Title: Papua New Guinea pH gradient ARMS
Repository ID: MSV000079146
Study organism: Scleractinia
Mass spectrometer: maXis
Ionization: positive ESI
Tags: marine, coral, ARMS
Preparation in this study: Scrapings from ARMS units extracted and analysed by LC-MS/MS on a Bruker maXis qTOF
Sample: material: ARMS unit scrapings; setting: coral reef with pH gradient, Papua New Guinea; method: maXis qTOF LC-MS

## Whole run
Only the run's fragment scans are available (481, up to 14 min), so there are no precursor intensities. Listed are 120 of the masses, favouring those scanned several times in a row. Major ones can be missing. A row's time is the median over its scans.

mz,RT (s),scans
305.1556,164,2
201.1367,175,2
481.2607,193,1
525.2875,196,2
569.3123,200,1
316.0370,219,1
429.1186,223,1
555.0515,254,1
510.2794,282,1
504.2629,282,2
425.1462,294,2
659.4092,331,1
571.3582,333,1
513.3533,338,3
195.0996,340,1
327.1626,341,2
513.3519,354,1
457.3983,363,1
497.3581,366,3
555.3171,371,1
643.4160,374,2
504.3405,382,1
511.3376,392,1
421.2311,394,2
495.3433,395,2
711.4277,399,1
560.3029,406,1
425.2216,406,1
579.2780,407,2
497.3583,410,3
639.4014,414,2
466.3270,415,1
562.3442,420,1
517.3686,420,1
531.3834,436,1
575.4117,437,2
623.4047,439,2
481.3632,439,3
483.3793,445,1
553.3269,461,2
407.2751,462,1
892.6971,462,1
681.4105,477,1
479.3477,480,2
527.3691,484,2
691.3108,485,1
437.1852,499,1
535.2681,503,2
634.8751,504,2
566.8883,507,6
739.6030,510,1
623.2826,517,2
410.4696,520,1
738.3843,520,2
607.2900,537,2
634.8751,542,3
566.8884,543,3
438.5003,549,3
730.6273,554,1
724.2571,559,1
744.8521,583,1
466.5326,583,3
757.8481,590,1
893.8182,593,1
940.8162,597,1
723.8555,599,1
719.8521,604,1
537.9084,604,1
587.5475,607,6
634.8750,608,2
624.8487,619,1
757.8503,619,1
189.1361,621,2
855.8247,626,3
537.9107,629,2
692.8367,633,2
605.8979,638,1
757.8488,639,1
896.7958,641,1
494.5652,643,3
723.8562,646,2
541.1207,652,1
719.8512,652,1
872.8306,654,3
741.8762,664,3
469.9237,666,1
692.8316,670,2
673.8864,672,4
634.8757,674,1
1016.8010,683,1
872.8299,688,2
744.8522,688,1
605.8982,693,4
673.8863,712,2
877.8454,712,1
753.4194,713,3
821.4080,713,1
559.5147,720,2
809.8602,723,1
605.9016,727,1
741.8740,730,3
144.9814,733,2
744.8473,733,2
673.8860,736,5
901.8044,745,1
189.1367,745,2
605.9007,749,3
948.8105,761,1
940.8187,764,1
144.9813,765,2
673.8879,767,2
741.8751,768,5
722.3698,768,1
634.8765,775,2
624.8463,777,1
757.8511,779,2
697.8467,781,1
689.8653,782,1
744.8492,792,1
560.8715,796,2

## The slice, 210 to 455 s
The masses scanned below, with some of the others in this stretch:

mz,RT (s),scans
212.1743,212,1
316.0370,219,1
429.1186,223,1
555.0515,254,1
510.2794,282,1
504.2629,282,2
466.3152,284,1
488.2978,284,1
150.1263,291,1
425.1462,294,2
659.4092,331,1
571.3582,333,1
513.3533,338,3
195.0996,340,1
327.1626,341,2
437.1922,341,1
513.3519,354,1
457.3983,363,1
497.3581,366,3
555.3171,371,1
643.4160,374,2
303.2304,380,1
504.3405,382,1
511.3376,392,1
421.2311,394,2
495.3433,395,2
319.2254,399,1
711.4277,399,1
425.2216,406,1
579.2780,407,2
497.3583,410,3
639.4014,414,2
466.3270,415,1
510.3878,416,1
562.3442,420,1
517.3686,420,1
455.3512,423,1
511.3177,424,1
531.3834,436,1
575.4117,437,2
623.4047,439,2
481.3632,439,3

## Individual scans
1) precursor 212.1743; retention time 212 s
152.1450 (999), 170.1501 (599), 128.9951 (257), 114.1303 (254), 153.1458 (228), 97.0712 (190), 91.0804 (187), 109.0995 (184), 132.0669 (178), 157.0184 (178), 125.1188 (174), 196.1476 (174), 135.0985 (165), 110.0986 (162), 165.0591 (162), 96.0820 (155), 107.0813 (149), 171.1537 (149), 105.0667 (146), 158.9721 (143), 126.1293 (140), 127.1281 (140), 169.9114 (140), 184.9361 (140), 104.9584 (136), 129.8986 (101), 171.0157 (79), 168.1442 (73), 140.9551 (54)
Tentative composition C11H22N3O+. This scan alone may not settle the call. Much of the strong signal is not assigned to this ion.

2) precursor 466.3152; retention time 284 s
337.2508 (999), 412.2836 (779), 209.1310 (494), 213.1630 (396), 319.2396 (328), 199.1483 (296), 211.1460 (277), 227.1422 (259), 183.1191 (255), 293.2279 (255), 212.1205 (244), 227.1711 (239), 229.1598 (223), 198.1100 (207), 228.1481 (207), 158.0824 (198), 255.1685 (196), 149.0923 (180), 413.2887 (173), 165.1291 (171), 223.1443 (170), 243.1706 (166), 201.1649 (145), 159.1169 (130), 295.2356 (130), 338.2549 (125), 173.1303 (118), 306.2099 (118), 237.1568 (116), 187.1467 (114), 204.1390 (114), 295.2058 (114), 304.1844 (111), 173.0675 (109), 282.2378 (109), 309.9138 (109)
Likely glycocholic acid, CC(CCC(=O)NCC(=O)O)C1CCC2C3C(O)CC4CC(O)CCC4(C)C3CC(O)C12C (C26H43NO6, [M+H]+). Confidence 0.82. Class: Steroids and steroid derivatives.
Assigned peaks: m/z 412.2836 C26H38NO3+ | m/z 337.2508 C24H33O+ | m/z 319.2396 C24H31+ | m/z 293.2279 C15H33O5+ | m/z 229.1598 C16H21O+ | m/z 227.1422 C16H19O+ | m/z 213.1630 C16H21+ | m/z 211.1460 C16H19+ | m/z 209.1310 C16H17+ | m/z 204.1390 C13H18NO+ | m/z 201.1649 C15H21+ | m/z 199.1483 C15H19+ | m/z 198.1100 C10H16NO3+ | m/z 187.1467 C14H19+ | m/z 173.1303 C13H17+ | m/z 159.1169 C12H15+ | m/z 158.0824 C7H12NO3+ from *C(C)CCC(=O)NCC(=O)O
Chance of each structure for C26H43NO6 [M+H]+: glycocholic acid, CC(CCC(=O)NCC(=O)O)C1CCC2C3C(O)CC4CC(O)CCC4(C)C3CC(O)C12C 0.82 | not listed 0.18

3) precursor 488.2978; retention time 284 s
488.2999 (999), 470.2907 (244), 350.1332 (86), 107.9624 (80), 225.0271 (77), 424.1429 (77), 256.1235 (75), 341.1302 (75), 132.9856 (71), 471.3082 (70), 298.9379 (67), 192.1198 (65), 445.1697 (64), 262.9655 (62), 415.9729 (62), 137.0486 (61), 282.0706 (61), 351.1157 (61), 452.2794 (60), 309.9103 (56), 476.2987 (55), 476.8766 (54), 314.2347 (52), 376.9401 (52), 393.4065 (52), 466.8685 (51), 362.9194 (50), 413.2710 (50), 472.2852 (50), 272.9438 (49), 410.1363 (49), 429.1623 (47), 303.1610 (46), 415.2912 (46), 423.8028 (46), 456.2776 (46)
Elutes with scan 2, and together they fit one molecule, C26H43NO6, as [M+H]+ there and [M+Na]+ here. So this ion is probably C26H43NNaO6+.

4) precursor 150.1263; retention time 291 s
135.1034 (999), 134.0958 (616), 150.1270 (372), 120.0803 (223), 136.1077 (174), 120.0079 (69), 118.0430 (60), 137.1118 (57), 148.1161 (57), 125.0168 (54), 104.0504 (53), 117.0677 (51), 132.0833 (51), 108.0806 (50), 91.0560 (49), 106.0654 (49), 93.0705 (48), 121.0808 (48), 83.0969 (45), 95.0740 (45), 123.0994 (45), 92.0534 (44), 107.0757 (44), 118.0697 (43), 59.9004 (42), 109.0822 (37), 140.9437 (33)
Ion formula C10H16N+; adduct and structure open. Confidence 1.00. Class: Pyridines and derivatives.
Assigned peaks: m/z 150.1270 C10H16N+ precursor | m/z 134.0958 C9H12N+ | m/z 120.0803 C8H10N+ | m/z 108.0806 C7H10N+ | m/z 106.0654 C7H8N+ | m/z 93.0705 C7H9+

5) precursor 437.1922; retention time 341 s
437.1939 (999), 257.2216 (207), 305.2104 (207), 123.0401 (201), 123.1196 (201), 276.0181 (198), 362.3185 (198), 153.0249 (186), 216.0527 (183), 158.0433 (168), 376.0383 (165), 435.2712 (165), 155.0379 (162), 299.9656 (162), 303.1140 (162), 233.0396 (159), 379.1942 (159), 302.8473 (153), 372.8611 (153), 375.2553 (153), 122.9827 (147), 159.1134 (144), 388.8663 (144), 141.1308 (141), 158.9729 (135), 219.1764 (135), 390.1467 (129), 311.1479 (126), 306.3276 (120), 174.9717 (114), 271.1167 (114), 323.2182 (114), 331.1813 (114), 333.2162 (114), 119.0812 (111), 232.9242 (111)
Tentative composition C24H30NaO6+. Another ion of the same compound would help confirm this. Much of the strong signal is not assigned to this ion.

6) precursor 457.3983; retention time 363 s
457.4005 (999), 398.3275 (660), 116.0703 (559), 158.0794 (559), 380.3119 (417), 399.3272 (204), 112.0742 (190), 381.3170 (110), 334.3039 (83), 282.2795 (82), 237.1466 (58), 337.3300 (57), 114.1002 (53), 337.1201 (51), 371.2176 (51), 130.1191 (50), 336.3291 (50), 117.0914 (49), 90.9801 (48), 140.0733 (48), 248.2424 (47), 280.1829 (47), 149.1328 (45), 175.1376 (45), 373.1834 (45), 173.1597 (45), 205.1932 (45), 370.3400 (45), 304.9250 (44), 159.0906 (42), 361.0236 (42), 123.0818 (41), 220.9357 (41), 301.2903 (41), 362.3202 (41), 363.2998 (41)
Tentative composition C26H53N2O4+. Confidence 0.51.
Assigned peaks: m/z 457.4005 C26H53N2O4+ precursor | m/z 398.3275 C23H44NO4+ | m/z 380.3119 C23H42NO3+ | m/z 282.2795 C18H36NO+ | m/z 237.1466 C14H21O3+ | m/z 205.1932 C15H25+ | m/z 159.0906 C10H11N2+ | m/z 158.0794 C7H12NO3+ | m/z 149.1328 C11H17+ | m/z 123.0818 C8H11O+ | m/z 117.0914 C6H13O2+ | m/z 116.0703 C5H10NO2+ | m/z 112.0742 C6H10NO+

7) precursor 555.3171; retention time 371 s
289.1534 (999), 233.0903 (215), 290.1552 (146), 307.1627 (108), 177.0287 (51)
Ion formula C24H54NaO8P2+; adduct and structure open. Confidence 0.98. Class: Organic phosphoric acids and derivatives.

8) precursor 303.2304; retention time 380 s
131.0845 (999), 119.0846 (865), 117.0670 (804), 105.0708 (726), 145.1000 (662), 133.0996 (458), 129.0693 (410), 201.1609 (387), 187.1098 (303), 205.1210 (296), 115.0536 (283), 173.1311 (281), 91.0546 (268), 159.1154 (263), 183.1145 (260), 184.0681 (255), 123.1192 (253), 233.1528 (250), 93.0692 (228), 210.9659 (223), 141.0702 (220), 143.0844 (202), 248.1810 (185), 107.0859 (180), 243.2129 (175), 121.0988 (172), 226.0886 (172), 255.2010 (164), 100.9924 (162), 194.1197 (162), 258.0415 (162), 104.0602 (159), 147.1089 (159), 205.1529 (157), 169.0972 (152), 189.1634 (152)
Ion formula C20H31O2+; adduct and structure open. Confidence 1.00.
Assigned peaks: m/z 243.2129 C18H27+ | m/z 233.1528 C15H21O2+ | m/z 205.1210 C13H17O2+ | m/z 201.1609 C15H21+ | m/z 189.1634 C14H21+ | m/z 187.1098 C13H15O+ | m/z 173.1311 C13H17+ | m/z 159.1154 C12H15+ | m/z 145.1000 C11H13+ | m/z 143.0844 C11H11+ | m/z 141.0702 C11H9+ | m/z 133.0996 C10H13+ | m/z 131.0845 C10H11+ | m/z 129.0693 C10H9+ | m/z 119.0846 C9H11+ | m/z 115.0536 C9H7+ | m/z 107.0859 C8H11+ | m/z 105.0708 C8H9+ | m/z 93.0692 C7H9+ | m/z 91.0546 C7H7+

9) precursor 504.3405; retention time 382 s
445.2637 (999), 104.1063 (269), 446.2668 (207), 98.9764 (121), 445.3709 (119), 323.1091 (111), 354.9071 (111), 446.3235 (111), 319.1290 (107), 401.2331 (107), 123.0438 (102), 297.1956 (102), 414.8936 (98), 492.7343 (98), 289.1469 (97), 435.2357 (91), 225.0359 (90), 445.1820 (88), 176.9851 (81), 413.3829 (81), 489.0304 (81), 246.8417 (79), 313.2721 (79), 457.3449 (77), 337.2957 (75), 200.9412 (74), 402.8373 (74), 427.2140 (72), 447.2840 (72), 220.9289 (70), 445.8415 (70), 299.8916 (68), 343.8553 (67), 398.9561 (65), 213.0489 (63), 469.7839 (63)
A weak lead: LPC O-16:0, C24H52NO6P, [M+Na]+. This scan alone may not settle the call. Confidence 0.52.
Assigned peaks: m/z 447.2840 C21H45NaO6P+ | m/z 445.2637 C21H43NaO6P+ | m/z 319.1290 C12H25NaO6P+ | m/z 313.2721 C19H37O3+ | m/z 123.0438 C7H7O2+ | m/z 104.1063 C5H14NO+

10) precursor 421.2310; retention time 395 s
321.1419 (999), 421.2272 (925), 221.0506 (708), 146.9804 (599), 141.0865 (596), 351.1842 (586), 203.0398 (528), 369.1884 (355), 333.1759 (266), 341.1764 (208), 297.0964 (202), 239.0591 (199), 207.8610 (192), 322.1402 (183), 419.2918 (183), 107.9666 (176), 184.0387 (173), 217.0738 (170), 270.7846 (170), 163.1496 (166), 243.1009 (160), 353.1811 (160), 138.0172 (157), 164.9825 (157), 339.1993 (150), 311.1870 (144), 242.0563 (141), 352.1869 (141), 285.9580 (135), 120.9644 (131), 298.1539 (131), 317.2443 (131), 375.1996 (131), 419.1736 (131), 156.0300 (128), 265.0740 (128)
Tentatively Tri(butoxyethyl)phosphate, CCCCOCCOP(=O)(OCCOCCCC)OCCOCCCC (C18H39O7P, [M+Na]+).

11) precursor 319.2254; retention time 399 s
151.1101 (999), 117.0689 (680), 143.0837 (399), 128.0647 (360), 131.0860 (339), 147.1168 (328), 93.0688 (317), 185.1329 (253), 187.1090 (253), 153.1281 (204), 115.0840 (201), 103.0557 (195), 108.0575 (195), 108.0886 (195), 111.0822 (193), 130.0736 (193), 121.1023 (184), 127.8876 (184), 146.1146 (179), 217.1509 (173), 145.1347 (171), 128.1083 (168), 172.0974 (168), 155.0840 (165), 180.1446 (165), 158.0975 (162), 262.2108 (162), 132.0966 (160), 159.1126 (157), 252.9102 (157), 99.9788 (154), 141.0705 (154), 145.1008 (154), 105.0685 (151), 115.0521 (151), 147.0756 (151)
Tentative composition C20H31O3+. Confidence 0.68.
Assigned peaks: m/z 187.1090 C13H15O+ | m/z 185.1329 C14H17+ | m/z 155.0840 C12H11+ | m/z 153.1281 C10H17O+ | m/z 151.1101 C10H15O+ | m/z 147.1168 C11H15+ | m/z 145.1008 C11H13+ | m/z 143.0837 C11H11+ | m/z 141.0705 C11H9+ | m/z 131.0860 C10H11+ | m/z 121.1023 C9H13+ | m/z 117.0689 C9H9+ | m/z 115.0521 C9H7+ | m/z 105.0685 C8H9+ | m/z 103.0557 C8H7+ | m/z 93.0688 C7H9+

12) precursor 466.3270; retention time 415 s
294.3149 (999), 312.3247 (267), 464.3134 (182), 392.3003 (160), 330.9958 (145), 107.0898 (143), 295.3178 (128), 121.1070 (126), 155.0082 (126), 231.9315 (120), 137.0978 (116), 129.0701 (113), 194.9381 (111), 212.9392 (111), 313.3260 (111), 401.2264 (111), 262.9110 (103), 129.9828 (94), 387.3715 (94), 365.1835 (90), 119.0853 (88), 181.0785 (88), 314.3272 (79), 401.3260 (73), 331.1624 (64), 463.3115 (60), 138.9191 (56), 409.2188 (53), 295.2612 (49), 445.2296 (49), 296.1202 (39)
A weak lead: LPE O-18:1, C23H48NO6P, [M+H]+. Confidence 0.58.
Assigned peaks: m/z 312.3247 C20H42NO+ | m/z 295.2612 C19H35O2+ | m/z 294.3149 C20H40N+ | m/z 155.0082 C3H8O5P+ | m/z 129.0701 C10H9+ | m/z 119.0853 C9H11+

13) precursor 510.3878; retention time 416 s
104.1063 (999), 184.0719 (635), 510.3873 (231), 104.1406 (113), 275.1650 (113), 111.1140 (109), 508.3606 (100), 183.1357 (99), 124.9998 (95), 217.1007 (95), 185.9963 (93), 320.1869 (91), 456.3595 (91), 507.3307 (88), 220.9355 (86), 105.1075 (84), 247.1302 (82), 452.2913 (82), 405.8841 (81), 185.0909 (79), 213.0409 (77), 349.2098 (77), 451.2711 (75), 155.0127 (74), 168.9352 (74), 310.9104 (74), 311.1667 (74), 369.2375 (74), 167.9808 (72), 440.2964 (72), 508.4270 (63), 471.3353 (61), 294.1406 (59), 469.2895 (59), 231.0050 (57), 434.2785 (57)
Ion C26H57NO6P+, likely [M+H]+ of C26H56NO6P; structure open. Confidence 0.71. Class: Glycerophospholipids.
Assigned peaks: m/z 510.3873 C26H57NO6P+ precursor | m/z 456.3595 C26H51NO3P+ | m/z 369.2375 C17H38O6P+ | m/z 184.0719 C5H15NO4P+ | m/z 183.1357 C11H19O2+ | m/z 124.9998 C2H6O4P+ | m/z 104.1063 C5H14NO+

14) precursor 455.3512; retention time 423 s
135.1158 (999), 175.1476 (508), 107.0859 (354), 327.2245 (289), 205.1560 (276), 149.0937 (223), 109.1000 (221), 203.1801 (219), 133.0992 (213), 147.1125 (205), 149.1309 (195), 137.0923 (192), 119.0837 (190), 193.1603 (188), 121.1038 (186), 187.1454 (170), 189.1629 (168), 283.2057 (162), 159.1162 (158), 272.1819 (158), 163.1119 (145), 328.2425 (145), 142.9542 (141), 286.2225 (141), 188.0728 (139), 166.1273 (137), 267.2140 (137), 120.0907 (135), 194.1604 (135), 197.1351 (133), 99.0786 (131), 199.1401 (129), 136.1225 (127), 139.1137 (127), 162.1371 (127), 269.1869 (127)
Ion formula C30H47O3+; adduct and structure open. Confidence 0.96.
Assigned peaks: m/z 283.2057 C20H27O+ | m/z 269.1869 C19H25O+ | m/z 205.1560 C14H21O+ | m/z 203.1801 C15H23+ | m/z 193.1603 C13H21O+ | m/z 189.1629 C14H21+ | m/z 187.1454 C14H19+ | m/z 175.1476 C13H19+ | m/z 163.1119 C11H15O+ | m/z 159.1162 C12H15+ | m/z 149.1309 C11H17+ | m/z 135.1158 C10H15+ | m/z 133.0992 C10H13+ | m/z 119.0837 C9H11+ | m/z 109.1000 C8H13+ | m/z 107.0859 C8H11+ | m/z 99.0786 C6H11O+

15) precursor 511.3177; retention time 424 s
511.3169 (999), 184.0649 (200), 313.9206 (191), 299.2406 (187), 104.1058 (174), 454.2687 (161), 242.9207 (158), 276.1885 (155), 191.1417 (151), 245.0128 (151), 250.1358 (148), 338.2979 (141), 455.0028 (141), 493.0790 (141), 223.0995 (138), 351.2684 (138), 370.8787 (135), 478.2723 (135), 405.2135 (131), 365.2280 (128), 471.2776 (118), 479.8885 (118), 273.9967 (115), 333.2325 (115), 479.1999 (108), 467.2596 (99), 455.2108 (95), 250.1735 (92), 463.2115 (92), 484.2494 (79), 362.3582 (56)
Tentative composition C30H48KO4+. Another ion of the same compound would help confirm this. Much of the strong signal is not assigned to this ion.

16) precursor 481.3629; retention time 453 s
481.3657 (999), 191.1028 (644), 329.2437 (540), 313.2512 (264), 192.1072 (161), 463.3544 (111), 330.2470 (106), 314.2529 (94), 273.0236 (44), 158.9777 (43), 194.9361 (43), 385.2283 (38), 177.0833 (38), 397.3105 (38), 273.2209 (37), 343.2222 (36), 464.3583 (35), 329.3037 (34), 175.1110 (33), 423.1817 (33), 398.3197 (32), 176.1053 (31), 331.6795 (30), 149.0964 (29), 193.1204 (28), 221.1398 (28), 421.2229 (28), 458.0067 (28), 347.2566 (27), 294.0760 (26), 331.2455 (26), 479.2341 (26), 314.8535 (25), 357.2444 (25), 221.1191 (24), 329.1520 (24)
Tentative composition C30H50NaO3+. Confidence 0.71.
Assigned peaks: m/z 481.3657 C30H50NaO3+ precursor | m/z 463.3544 C30H48NaO2+ | m/z 329.3037 C20H41O3+ | m/z 191.1028 C10H16NaO2+ | m/z 175.1110 C12H15O+ | m/z 149.0964 C10H13O+

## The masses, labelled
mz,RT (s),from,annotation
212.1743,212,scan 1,tentatively C11H22N3O+ (the spectrum may be mixed)
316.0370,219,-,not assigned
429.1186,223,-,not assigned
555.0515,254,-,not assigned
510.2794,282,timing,probably [M+2Na-H]+ of the molecule that gives 466.3152 (likely glycocholic acid)
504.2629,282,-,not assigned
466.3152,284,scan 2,"likely glycocholic acid, C26H43NO6 [M+H]+"
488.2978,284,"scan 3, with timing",probably [M+Na]+ of the molecule that gives 466.3152 (likely glycocholic acid)
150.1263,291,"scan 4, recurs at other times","C10H16N+ (perhaps background, or a peak's tail)"
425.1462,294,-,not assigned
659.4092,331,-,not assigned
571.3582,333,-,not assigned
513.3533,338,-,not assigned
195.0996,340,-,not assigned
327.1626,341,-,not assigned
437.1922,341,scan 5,tentatively C24H30NaO6+ (the spectrum may be mixed)
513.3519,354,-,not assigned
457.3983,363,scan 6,tentatively C26H53N2O4+
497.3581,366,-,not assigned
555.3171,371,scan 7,C24H54NaO8P2+
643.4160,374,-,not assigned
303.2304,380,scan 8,C20H31O2+
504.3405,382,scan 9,"tentatively LPC O-16:0, C24H52NO6P [M+Na]+"
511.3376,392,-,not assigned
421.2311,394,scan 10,"tentatively Tri(butoxyethyl)phosphate, C18H39O7P [M+Na]+, usually a lab contaminant"
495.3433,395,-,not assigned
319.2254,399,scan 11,tentatively C20H31O3+
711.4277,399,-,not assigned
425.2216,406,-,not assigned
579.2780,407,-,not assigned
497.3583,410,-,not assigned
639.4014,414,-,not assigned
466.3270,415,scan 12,"tentatively LPE O-18:1, C23H48NO6P [M+H]+"
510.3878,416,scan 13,probably C26H56NO6P [M+H]+
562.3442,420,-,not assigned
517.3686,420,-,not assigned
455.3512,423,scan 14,C30H47O3+
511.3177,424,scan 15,tentatively C30H48KO4+ (the spectrum may be mixed)
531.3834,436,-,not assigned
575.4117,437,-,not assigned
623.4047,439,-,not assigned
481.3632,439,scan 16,tentatively C30H50NaO3+

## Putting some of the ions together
- At 284 s, 3 masses probably come from one molecule, likely glycocholic acid (C26H43NO6): 466.3152 [M+H]+, 488.2978 [M+Na]+ and 510.2794 [M+2Na-H]+.